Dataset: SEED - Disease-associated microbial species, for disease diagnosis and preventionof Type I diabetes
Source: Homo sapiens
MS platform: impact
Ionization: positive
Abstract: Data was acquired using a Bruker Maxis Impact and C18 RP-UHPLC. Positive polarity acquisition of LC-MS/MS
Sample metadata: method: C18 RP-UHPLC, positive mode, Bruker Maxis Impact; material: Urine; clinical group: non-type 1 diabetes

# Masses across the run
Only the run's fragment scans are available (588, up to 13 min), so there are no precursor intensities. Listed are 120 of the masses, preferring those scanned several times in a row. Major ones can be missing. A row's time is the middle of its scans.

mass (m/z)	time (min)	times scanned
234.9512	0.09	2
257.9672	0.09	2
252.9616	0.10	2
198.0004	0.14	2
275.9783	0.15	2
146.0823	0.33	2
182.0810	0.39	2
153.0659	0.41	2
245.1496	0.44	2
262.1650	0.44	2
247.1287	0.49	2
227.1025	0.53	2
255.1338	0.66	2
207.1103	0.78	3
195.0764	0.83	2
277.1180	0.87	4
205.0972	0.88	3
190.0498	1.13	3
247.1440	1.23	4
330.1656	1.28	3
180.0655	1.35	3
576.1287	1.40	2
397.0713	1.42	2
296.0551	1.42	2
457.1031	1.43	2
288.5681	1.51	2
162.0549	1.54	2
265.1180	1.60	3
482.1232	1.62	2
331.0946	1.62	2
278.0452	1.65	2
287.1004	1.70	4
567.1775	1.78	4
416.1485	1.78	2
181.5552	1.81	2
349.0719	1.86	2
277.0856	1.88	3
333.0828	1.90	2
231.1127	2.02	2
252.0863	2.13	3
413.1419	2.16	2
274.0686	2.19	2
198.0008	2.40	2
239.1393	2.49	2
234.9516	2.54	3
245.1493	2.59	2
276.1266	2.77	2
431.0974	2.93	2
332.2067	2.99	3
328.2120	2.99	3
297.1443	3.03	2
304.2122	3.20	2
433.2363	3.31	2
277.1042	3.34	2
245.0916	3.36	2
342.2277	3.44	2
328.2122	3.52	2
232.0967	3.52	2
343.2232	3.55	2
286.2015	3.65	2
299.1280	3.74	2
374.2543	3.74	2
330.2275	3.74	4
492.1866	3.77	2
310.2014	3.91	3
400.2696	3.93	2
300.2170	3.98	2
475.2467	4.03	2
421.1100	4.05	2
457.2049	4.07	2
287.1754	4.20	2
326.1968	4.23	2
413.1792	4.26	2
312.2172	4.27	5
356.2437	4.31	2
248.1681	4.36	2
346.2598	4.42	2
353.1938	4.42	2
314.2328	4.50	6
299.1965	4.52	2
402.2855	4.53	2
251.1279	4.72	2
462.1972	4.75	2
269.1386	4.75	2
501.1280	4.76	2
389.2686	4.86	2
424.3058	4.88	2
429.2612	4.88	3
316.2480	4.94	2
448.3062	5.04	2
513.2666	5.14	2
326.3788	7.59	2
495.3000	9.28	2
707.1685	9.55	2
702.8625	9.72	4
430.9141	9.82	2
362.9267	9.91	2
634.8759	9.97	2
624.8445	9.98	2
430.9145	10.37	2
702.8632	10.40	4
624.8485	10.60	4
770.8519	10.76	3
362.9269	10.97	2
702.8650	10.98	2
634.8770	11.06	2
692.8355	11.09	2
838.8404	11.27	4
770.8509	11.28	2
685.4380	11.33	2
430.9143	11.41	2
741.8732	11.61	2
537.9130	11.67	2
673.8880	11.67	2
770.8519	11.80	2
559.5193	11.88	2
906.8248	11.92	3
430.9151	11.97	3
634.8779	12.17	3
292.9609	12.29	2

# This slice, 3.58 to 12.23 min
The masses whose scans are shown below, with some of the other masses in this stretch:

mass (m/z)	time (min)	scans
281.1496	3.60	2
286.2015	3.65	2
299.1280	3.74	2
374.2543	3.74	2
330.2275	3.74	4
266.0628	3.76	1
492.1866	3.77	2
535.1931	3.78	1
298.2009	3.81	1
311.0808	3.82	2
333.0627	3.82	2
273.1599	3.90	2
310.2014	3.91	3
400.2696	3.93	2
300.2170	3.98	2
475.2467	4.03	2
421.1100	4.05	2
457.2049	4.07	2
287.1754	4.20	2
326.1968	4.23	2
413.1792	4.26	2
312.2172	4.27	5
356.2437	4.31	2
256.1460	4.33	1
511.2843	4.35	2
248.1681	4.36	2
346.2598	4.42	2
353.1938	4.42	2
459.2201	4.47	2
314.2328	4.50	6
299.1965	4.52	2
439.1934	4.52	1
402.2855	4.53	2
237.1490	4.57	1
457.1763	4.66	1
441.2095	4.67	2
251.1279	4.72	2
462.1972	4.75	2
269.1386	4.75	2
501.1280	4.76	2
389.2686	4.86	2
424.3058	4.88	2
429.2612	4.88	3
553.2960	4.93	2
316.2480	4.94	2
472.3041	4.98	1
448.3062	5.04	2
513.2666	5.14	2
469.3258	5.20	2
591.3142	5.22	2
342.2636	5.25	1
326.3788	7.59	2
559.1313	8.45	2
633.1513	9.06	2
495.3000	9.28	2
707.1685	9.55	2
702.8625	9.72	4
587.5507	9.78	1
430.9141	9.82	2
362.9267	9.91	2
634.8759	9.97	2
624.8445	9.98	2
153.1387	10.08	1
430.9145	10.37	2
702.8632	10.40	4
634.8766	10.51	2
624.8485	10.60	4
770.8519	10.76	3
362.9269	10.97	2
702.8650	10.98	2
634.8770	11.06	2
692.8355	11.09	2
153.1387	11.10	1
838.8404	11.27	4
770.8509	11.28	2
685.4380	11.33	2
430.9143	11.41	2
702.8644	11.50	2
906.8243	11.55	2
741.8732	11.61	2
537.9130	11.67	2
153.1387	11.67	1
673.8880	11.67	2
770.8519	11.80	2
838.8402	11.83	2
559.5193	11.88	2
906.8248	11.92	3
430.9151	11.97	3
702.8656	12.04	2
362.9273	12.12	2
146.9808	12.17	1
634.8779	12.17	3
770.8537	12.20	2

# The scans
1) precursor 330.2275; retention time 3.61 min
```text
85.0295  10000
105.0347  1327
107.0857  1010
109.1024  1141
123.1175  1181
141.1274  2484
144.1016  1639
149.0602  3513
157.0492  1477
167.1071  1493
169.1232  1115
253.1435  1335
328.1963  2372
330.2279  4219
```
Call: Fragments are those of a acylcarnitine. Mass fits CAR 10:1;O, C17H31NO5, as [M+H]+.
Assigned peaks:
330.2279 precursor
253.1435 C14H21O4+
169.1232 C10H17O2+
167.1071 C10H15O2+
157.0492 C7H9O4+
149.0602 C9H9O2+
144.1016 C7H14NO2+
141.1274 C9H17O+
123.1175 C9H15+
107.0857 C8H11+

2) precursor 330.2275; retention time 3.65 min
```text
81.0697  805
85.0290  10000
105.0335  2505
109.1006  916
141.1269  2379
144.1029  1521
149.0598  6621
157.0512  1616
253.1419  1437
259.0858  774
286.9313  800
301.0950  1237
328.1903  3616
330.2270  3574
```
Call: Fragments are those of a acylcarnitine. Mass fits CAR 10:1;O, C17H31NO5, as [M+H]+.
Assigned peaks:
330.2270 precursor
149.0598 C9H9O2+
144.1029 C7H14NO2+
141.1269 C9H17O+
109.1006 C8H13+
105.0335 C7H5O+
85.0290 C4H5O2+
81.0697 C6H9+

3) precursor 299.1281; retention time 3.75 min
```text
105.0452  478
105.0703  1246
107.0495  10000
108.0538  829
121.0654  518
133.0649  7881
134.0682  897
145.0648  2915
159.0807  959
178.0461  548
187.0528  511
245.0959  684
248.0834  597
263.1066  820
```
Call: C18H18O4, [M+H]+: Enterolactone or an isomer (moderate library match). O=C1OCC(Cc2cccc(O)c2)C1Cc1cccc(O)c1. (Furanoid lignans).
Assigned peaks:
263.1066 C18H15O2+ (loss of 2 H2O)
245.0959 C18H13O+ (loss of 3 H2O)
159.0807 C11H11O+
145.0648 C10H9O+
133.0649 C9H9O+
121.0654 C8H9O+
107.0495 C7H7O+
105.0703 C8H9+

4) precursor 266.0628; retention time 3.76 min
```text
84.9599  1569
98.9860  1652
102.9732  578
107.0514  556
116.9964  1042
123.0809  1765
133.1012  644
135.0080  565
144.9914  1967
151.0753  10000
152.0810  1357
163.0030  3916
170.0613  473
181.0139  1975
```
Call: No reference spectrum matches. No formula scored well.

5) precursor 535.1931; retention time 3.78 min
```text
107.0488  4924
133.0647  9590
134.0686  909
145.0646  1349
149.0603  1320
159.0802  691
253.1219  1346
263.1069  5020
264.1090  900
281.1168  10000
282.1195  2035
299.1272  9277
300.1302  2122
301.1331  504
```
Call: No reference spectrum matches. Tentative formulas, best first: C25H31N2O11+ 0.10.

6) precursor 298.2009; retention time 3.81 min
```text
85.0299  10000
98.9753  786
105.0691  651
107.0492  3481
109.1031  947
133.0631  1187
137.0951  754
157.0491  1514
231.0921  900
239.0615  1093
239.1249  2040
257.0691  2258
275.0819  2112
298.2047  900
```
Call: Ion formula C16H28NO4+; adduct and structure open. This scan alone may not settle the call.

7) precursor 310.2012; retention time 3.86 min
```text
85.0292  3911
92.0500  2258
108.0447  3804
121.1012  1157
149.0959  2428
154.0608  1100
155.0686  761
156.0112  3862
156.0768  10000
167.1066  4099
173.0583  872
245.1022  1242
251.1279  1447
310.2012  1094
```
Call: Ion formula C17H28NO4+; adduct and structure open. Confidence 0.98. Likely class: Fatty Acyls. This scan alone may not settle the call.
Assigned peaks:
310.2012 precursor
251.1279 C14H19O4+ (loss of C3H9N)
167.1066 C10H15O2+
149.0959 C10H13O+
121.1012 C9H13+
108.0447 C6H6NO+
92.0500 C6H6N+
85.0292 C4H5O2+

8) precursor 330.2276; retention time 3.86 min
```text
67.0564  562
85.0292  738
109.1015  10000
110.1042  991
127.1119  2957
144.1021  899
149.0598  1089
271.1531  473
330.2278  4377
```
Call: Ion formula C17H32NO5+; adduct and structure open. Confidence 1.00.
Assigned peaks:
149.0598 C9H9O2+
144.1021 C7H14NO2+
127.1119 C8H15O+
109.1015 C8H13+
85.0292 C4H5O2+

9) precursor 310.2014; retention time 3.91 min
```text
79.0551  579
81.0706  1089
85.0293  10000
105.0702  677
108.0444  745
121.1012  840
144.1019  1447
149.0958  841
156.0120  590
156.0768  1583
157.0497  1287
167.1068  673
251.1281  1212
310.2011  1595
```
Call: Fragments are those of a acylcarnitine. Mass fits CAR 10:3, C17H27NO4, as [M+H]+.
Assigned peaks:
310.2011 precursor
251.1281 C14H19O4+ (loss of C3H9N)
167.1068 C10H15O2+
157.0497 C7H9O4+
149.0958 C10H13O+
144.1019 C7H14NO2+
121.1012 C9H13+
108.0444 C6H6NO+
105.0702 C8H9+
85.0293 C4H5O2+
81.0706 C6H9+
79.0551 C6H7+

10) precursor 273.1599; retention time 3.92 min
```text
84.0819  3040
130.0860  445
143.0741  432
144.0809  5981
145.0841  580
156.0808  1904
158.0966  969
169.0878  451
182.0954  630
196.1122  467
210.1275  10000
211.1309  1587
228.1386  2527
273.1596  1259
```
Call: Tentative composition C16H21N2O2+. This scan alone may not settle the call. Confidence 0.78.
Assigned peaks:
273.1596 precursor
228.1386 C15H18NO+ (loss of CH3NO)
210.1275 C15H16N+ (loss of CH5NO2)
196.1122 C14H14N+ (loss of C2H7NO2)
158.0966 C11H12N+
156.0808 C11H10N+
144.0809 C10H10N+
130.0860 C6H12NO2+

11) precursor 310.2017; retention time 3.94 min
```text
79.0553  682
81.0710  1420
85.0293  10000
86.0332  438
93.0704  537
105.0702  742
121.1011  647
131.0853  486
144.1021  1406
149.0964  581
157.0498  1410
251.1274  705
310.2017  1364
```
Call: Level 3: CAR 10:3 | C17H27NO4 | [M+H]+.
Assigned peaks:
310.2017 precursor
251.1274 C14H19O4+ (loss of C3H9N)
157.0498 C7H9O4+
149.0964 C10H13O+
144.1021 C7H14NO2+
131.0853 C10H11+
121.1011 C9H13+
105.0702 C8H9+
93.0704 C7H9+
85.0293 C4H5O2+

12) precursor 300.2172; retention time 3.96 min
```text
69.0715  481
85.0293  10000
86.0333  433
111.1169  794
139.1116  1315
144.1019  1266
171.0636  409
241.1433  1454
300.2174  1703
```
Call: CAR 9:1, C16H29NO4, [M+H]+; acylcarnitine by its class-specific fragments.
Assigned peaks:
300.2174 precursor
241.1433 C13H21O4+ (loss of C3H9N)
144.1019 C7H14NO2+
139.1116 C9H15O+
111.1169 C8H15+
85.0293 C4H5O2+

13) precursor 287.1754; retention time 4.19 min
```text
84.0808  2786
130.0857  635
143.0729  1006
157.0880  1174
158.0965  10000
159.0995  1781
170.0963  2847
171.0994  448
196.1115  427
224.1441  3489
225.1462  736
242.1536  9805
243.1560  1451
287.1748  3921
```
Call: Ion formula C17H23N2O2+; adduct and structure open. Confidence 0.99. Likely class: Carboxylic acids and derivatives.
Assigned peaks:
287.1748 precursor
242.1536 C16H20NO+ (loss of CH3NO)
224.1441 C16H18N+ (loss of CH5NO2)
196.1115 C14H14N+ (loss of C3H9NO2)
170.0963 C12H12N+
158.0965 C11H12N+
157.0880 C11H11N+•
143.0729 C10H9N+•
130.0857 C6H12NO2+
84.0808 C5H10N+

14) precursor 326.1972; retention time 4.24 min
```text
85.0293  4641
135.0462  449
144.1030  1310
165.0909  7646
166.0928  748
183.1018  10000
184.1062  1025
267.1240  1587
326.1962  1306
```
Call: Lipid: CAR 10:3;O (C17H27NO5, [M+H]+).
Assigned peaks:
326.1962 precursor
267.1240 C14H19O5+ (loss of C3H9N)
183.1018 C10H15O3+
165.0909 C10H13O2+
144.1030 C7H14NO2+
85.0293 C4H5O2+

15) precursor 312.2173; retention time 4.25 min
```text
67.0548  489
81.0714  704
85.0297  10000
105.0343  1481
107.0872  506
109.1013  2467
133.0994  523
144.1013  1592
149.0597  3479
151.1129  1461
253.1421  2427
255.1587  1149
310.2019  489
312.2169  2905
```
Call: [M+H]+ of CAR 10:2, C17H29NO4 (rule-based lipid annotation).
Assigned peaks:
312.2169 precursor
255.1587 C14H23O4+ (loss of C3H7N)
151.1129 C10H15O+
149.0597 C9H9O2+
144.1013 C7H14NO2+
109.1013 C8H13+
105.0343 C7H5O+
67.0548 C5H7+

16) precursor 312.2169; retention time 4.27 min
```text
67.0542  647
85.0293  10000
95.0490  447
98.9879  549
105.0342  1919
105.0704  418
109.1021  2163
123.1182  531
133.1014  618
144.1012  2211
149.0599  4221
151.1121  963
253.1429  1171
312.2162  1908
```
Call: Lipid: CAR 10:2 (C17H29NO4, [M+H]+).
Assigned peaks:
312.2162 precursor
253.1429 C14H21O4+ (loss of C3H9N)
151.1121 C10H15O+
149.0599 C9H9O2+
144.1012 C7H14NO2+
133.1014 C10H13+
109.1021 C8H13+
105.0704 C8H9+
105.0342 C7H5O+
95.0490 C6H7O+
85.0293 C4H5O2+
67.0542 C5H7+

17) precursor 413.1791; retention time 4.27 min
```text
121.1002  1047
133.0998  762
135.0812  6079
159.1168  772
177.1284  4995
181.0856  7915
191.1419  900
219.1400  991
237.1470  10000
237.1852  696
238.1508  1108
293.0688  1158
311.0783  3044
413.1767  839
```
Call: Tentative composition C18H30NaO9+. Another ion of the same compound would help confirm this. Confidence 0.55.
Assigned peaks:
413.1767 precursor
237.1852 C15H25O2+
237.1470 C12H22NaO3+
181.0856 C10H13O3+
177.1284 C12H17O+
159.1168 C12H15+
135.0812 C9H11O+

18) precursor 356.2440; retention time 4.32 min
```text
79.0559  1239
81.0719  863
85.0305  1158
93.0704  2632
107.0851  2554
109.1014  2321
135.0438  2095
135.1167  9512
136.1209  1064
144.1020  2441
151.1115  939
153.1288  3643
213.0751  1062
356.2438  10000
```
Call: Ion formula C19H34NO5+; adduct and structure open. Confidence 0.99.
Assigned peaks:
213.0751 C10H13O5+
151.1115 C10H15O+
144.1020 C7H14NO2+
135.1167 C10H15+
135.0438 C8H7O2+
109.1014 C8H13+
107.0851 C8H11+
93.0704 C7H9+

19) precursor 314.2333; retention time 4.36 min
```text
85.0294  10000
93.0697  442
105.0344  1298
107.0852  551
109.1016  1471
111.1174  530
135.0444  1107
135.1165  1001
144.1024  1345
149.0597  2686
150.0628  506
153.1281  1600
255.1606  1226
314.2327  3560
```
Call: acylcarnitine; CAR 10:1; C17H31NO4; [M+H]+.
Assigned peaks:
314.2327 precursor
153.1281 C10H17O+
149.0597 C9H9O2+
144.1024 C7H14NO2+
135.1165 C10H15+
135.0444 C8H7O2+
111.1174 C8H15+
109.1016 C8H13+
107.0852 C8H11+
105.0344 C7H5O+
93.0697 C7H9+
85.0294 C4H5O2+

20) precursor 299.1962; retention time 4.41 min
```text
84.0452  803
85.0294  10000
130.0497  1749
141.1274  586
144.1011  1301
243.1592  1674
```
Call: C15H27N2O4+; most likely C15H26N2O4 as [M+H]+. No structure assigned. This scan alone may not settle the call. Confidence 0.76.
Assigned peaks:
243.1592 C13H23O4+ (loss of C2H4N2)
144.1011 C7H14NO2+
141.1274 C9H17O+
130.0497 C5H8NO3+
85.0294 C4H5O2+
84.0452 C4H6NO+

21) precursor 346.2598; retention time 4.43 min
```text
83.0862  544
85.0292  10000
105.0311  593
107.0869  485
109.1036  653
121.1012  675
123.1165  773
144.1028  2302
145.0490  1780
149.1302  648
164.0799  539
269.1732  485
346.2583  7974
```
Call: CAR 11:0;O, C18H35NO5, [M+H]+; acylcarnitine by its class-specific fragments.
Assigned peaks:
346.2583 precursor
145.0490 C6H9O4+
144.1028 C7H14NO2+
123.1165 C9H15+
121.1012 C9H13+
85.0292 C4H5O2+
83.0862 C6H11+

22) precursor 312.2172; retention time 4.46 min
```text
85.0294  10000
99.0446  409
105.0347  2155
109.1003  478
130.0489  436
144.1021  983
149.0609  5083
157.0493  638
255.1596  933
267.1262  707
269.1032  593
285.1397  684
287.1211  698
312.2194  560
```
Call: [M+H]+ of CAR 10:2, C17H29NO4 (rule-based lipid annotation).
Assigned peaks:
312.2194 precursor
255.1596 C14H23O4+ (loss of C3H7N)
157.0493 C7H9O4+
144.1021 C7H14NO2+
99.0446 C5H7O2+
85.0294 C4H5O2+

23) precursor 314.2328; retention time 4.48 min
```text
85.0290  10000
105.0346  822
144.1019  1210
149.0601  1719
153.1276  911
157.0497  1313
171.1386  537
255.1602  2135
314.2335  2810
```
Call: CAR 10:1, C17H31NO4, [M+H]+; acylcarnitine by its class-specific fragments.
Assigned peaks:
314.2335 precursor
255.1602 C14H23O4+ (loss of C3H9N)
171.1386 C10H19O2+
157.0497 C7H9O4+
153.1276 C10H17O+
149.0601 C9H9O2+
144.1019 C7H14NO2+
105.0346 C7H5O+
85.0290 C4H5O2+

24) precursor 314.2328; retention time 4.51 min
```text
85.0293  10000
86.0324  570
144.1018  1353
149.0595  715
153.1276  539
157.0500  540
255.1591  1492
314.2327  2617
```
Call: CAR 10:1, C17H31NO4, [M+H]+; acylcarnitine by its class-specific fragments.
Assigned peaks:
314.2327 precursor
255.1591 C14H23O4+ (loss of C3H9N)
157.0500 C7H9O4+
153.1276 C10H17O+
149.0595 C9H9O2+
144.1018 C7H14NO2+
85.0293 C4H5O2+

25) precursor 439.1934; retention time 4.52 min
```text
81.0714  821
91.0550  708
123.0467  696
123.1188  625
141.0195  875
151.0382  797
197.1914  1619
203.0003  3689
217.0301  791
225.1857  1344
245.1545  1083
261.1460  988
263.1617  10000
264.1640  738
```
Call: Tentative composition C20H32NaO9+. Confidence 0.65.
Assigned peaks:
263.1617 C14H24NaO3+
261.1460 C14H22NaO3+
245.1545 C16H21O2+
225.1857 C14H25O2+
151.0382 C8H7O3+
91.0550 C7H7+

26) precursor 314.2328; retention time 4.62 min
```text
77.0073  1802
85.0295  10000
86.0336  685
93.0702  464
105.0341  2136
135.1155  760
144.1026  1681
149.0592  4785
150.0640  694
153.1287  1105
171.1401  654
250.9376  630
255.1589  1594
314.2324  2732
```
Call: Lipid: CAR 10:1 (C17H31NO4, [M+H]+).
Assigned peaks:
314.2324 precursor
255.1589 C14H23O4+ (loss of C3H9N)
149.0592 C9H9O2+
144.1026 C7H14NO2+
105.0341 C7H5O+
93.0702 C7H9+
85.0295 C4H5O2+

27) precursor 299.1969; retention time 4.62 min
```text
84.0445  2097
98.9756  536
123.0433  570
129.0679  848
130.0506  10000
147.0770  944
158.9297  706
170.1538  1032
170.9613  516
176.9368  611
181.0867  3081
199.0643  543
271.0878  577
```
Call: C15H27N2O4+; most likely C15H26N2O4 as [M+H]+. No structure assigned. Confidence 0.93. Likely class: Carboxylic acids and derivatives.
Assigned peaks:
181.0867 C10H13O3+
170.1538 C10H20NO+
147.0770 C5H11N2O3+
130.0506 C5H8NO3+
123.0433 C7H7O2+
84.0445 C4H6NO+

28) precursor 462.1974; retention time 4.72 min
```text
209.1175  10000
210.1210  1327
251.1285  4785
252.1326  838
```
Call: C20H32NO11+; most likely C20H28O11 as [M+NH4]+. No structure assigned. Confidence 0.99.
Assigned peaks:
251.1285 C14H19O4+
209.1175 C12H17O3+

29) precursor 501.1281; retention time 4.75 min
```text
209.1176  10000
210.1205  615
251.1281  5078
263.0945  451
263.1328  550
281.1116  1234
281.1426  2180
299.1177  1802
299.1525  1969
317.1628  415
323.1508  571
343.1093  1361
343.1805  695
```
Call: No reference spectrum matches. Tentative formulas, best first: C19H25N4O10S+ 0.26.

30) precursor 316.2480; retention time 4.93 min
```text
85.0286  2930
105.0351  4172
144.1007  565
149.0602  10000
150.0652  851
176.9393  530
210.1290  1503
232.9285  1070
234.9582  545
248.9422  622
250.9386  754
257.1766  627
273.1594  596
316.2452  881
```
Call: Ion formula C17H34NO4+; adduct and structure open. Confidence 0.98. Likely class: Fatty Acyls. This scan alone may not settle the call.
Assigned peaks:
316.2452 precursor
149.0602 C9H9O2+
85.0286 C4H5O2+

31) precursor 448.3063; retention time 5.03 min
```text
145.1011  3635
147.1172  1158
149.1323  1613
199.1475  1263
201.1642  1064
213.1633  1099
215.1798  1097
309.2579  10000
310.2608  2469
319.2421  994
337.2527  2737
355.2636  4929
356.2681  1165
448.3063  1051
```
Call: Ion formula C26H42NO5+; adduct and structure open. Confidence 1.00. Likely class: Steroids and steroid derivatives.
Assigned peaks:
448.3063 precursor
355.2636 C24H35O2+ (loss of C2H7NO3)
337.2527 C24H33O+
319.2421 C24H31+
309.2579 C23H33+
215.1798 C16H23+
213.1633 C16H21+
201.1642 C15H21+
199.1475 C15H19+
149.1323 C11H17+
147.1172 C11H15+
145.1011 C11H13+

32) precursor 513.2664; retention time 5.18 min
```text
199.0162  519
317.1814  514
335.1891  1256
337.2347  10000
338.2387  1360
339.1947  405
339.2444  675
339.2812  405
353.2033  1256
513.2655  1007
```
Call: C24H42NaO10+; most likely C24H42O10 as [M+Na]+. No structure assigned. Confidence 0.74. Likely class: Fatty Acyls. This scan alone may not settle the call.
Assigned peaks:
513.2655 precursor
339.1947 C22H27O3+
337.2347 C18H34NaO4+
Chance of each structure for C24H42O10 [M+Na]+:
10-Hydroxy-octadec-12Z-enoate-9-glucuronide, CCCCCC=CCC(O)C(CCCCCCCC(=O)O)OC1OC(C(=O)O)C(O)C(O)C1O (6%)
9-Hydroxy-10-O-glucuronoside-12Z-octadecenoate, CCCCCC=CCC(OC1OC(C(=O)O)C(O)C(O)C1O)C(O)CCCCCCCC(=O)O (5%)
12-Hydroxy-13-O-glucuronoside-octadec-9Z-enoate, CCCCCC(O)C(CC=CCCCCCCCC(=O)O)OC1OC(C(=O)O)C(O)C(O)C1O (4%)
12-O-Glucuronoside-13-hydroxyoctadec-9Z-enoate, CCCCCC(OC1OC(C(=O)O)C(O)C(O)C1O)C(O)CC=CCCCCCCCC(=O)O (4%)
none of these (81%)

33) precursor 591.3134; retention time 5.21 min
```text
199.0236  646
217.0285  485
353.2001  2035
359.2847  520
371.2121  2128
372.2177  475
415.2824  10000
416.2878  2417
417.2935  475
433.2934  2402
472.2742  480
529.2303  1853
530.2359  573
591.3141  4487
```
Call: C30H48NaO10+; most likely C30H48O10 as [M+Na]+. No structure assigned. Confidence 0.82. Likely class: Steroids and steroid derivatives.
Assigned peaks:
591.3141 precursor
433.2934 C24H42NaO5+
415.2824 C24H40NaO4+
199.0236 C8H7O6+
Chance of each structure for C30H48O10 [M+Na]+:
chenodeoxycholoyl-24-O-(beta-glucuronate), CC(CCC(=O)OC1OC(C(=O)O)C(O)C(O)C1O)C1CCC2C3C(O)CC4CC(O)CCC4(C)C3CCC12C (9%)
deoxycholic acid 3-glucuronide, CC(CCC(=O)O)C1CCC2C3CCC4CC(OC5OC(C(=O)O)C(O)C(O)C5O)CCC4(C)C3CC(O)C12C (5%)
deoxycholoyl-24-O-(beta-glucuronate), CC(CCC(=O)OC1OC(C(=O)O)C(O)C(O)C1O)C1CCC2C3CCC4CC(O)CCC4(C)C3CC(O)C12C (5%)
hyodeoxycholoyl-24-O-(beta-glucuronate), CC(CCC(=O)OC1OC(C(=O)O)C(O)C(O)C1O)C1CCC2C3CC(O)C4CC(O)CCC4(C)C3CCC12C (3%)
none of these (78%)

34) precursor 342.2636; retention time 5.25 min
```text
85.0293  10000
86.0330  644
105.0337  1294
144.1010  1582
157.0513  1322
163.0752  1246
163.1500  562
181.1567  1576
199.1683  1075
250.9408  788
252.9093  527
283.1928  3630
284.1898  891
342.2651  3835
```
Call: Ion formula C19H36NO4+; adduct and structure open. Confidence 0.98. Likely class: Fatty Acyls. This scan alone may not settle the call.
Assigned peaks:
342.2651 precursor
163.0752 C10H11O2+
105.0337 C7H5O+
85.0293 C4H5O2+

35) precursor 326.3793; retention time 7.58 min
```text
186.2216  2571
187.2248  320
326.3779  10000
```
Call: [M]+ of C22H48N; a weak lead is Didecyl-dimethylammonium, CCCCCCCCCC[N+](C)(C)CCCCCCCCCC or something close to it. Confidence 0.64. Likely class: Organonitrogen compounds. This scan alone may not settle the call.
Assigned peaks:
326.3779 precursor
186.2216 C12H28N+

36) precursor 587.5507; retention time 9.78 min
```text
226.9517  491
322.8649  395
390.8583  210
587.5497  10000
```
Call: Likely inorganic or metal-containing ion. This scan alone may not settle the call. Confidence 0.78.

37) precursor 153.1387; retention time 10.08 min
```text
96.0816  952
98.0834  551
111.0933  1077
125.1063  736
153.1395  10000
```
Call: Ion formula C9H17N2+; adduct and structure open. This scan alone may not settle the call.

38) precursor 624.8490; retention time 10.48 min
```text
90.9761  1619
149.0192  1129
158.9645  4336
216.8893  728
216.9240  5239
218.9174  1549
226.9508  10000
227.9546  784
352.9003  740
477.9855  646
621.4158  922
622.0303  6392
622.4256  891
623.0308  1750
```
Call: Likely inorganic or metal-containing ion. Confidence 0.80.

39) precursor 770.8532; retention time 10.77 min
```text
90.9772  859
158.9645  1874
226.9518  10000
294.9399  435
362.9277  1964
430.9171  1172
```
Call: Likely salt cluster ion. This scan alone may not settle the call. Confidence 0.76.

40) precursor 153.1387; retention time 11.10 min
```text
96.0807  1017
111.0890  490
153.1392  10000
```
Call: Ion formula C9H17N2+; adduct and structure open. This scan alone may not settle the call. Confidence 0.98.
Assigned peaks:
153.1392 precursor
96.0807 C6H10N+ (loss of C3H7N)

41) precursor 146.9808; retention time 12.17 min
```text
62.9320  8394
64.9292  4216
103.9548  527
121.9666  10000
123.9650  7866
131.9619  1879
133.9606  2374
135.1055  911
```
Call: Likely inorganic or metal-containing ion. Confidence 0.80.

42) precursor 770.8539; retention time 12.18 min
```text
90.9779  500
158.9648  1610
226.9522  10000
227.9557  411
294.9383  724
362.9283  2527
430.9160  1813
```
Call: Likely salt cluster ion. This scan alone may not settle the call. Confidence 0.74.

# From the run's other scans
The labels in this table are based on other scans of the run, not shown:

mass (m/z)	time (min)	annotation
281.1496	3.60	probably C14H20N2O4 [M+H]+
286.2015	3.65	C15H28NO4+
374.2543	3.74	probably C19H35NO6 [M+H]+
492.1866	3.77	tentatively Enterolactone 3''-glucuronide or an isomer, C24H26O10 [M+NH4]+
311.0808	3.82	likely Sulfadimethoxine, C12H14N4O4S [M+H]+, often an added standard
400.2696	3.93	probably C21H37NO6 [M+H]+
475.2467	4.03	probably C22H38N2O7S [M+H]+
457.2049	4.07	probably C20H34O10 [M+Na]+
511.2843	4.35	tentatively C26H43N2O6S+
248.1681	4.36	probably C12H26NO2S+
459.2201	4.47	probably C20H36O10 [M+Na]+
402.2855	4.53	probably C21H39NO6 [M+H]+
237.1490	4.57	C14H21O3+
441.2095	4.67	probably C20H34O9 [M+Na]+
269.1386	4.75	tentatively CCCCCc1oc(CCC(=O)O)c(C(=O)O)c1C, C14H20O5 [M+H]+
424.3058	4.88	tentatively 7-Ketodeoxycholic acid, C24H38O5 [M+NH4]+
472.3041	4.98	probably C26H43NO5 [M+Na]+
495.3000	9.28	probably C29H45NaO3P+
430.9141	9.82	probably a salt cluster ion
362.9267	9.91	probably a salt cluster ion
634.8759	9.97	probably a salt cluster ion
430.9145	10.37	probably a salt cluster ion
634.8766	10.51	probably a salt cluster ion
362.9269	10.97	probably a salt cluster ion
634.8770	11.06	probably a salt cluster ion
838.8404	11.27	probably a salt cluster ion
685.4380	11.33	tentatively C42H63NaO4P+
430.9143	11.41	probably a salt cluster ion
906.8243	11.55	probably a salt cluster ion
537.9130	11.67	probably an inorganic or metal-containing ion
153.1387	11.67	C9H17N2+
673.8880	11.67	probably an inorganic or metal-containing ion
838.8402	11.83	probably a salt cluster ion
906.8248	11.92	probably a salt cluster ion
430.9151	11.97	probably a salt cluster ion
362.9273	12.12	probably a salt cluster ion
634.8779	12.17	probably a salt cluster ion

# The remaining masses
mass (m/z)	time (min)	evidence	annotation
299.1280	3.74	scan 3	tentatively Enterolactone or an isomer, C18H18O4 [M+H]+
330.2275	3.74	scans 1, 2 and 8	CAR 10:1;O, C17H31NO5 [M+H]+
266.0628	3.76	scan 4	unknown
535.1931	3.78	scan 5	unknown
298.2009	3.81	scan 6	probably C16H28NO4+
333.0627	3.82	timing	probably [M+Na]+ of the molecule that gives 311.0808 (likely Sulfadimethoxine), often an added standard
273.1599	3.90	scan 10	tentatively C16H21N2O2+
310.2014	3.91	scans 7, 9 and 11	CAR 10:3, C17H27NO4 [M+H]+
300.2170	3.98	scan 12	CAR 9:1, C16H29NO4 [M+H]+
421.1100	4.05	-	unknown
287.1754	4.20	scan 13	C17H23N2O2+
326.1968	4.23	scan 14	CAR 10:3;O, C17H27NO5 [M+H]+
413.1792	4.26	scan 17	tentatively C18H30NaO9+
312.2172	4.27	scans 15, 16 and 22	CAR 10:2, C17H29NO4 [M+H]+
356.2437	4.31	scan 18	C19H34NO5+
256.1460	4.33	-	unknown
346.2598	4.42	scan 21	CAR 11:0;O, C18H35NO5 [M+H]+
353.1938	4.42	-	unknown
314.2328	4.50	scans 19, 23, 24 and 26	CAR 10:1, C17H31NO4 [M+H]+
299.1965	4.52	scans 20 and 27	probably C15H26N2O4 [M+H]+
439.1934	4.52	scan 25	tentatively C20H32NaO9+
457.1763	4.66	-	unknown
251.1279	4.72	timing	probably [M+H-H2O]+ of the molecule that gives 269.1386 (tentatively CCCCCc1oc(CCC(=O)O)c(C(=O)O)c1C)
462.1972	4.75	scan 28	probably C20H28O11 [M+NH4]+
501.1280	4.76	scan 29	unknown
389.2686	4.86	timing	probably [M+H-H2O]+ of the molecule that gives 424.3058 (tentatively 7-Ketodeoxycholic acid)
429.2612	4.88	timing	probably [M+Na]+ of the molecule that gives 424.3058 (tentatively 7-Ketodeoxycholic acid)
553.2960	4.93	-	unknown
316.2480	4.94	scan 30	probably C17H34NO4+
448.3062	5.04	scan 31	C26H42NO5+
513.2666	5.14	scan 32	probably C24H42O10 [M+Na]+
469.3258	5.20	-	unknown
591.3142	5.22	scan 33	probably C30H48O10 [M+Na]+
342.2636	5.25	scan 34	probably C19H36NO4+
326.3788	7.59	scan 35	tentatively Didecyl-dimethylammonium or an isomer, C22H48N [M]+, usually a lab contaminant
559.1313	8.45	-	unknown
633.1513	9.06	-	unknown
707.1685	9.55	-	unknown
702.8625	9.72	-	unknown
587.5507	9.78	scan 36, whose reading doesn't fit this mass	unknown
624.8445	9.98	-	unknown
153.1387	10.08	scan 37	probably C9H17N2+
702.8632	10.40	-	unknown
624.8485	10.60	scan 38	probably an inorganic or metal-containing ion
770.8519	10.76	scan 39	probably a salt cluster ion
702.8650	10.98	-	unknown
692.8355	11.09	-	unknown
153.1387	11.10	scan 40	probably C9H17N2+
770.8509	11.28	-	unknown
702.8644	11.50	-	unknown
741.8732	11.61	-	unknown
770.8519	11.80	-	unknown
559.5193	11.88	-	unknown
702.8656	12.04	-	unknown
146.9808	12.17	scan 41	probably an inorganic or metal-containing ion
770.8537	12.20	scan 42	probably a salt cluster ion

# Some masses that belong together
- At 3.82 min, 2 masses probably come from one molecule, likely Sulfadimethoxine (C12H14N4O4S), often an added standard: 311.0808 [M+H]+ and 333.0627 [M+Na]+.
- At 4.75 min, 2 masses probably come from one molecule, tentatively CCCCCc1oc(CCC(=O)O)c(C(=O)O)c1C (C14H20O5): 269.1386 [M+H]+ and 251.1279 [M+H-H2O]+.
- At 4.88 min, 3 masses probably come from one molecule, tentatively 7-Ketodeoxycholic acid (C24H38O5): 424.3058 [M+NH4]+, 429.2612 [M+Na]+ and 389.2686 [M+H-H2O]+.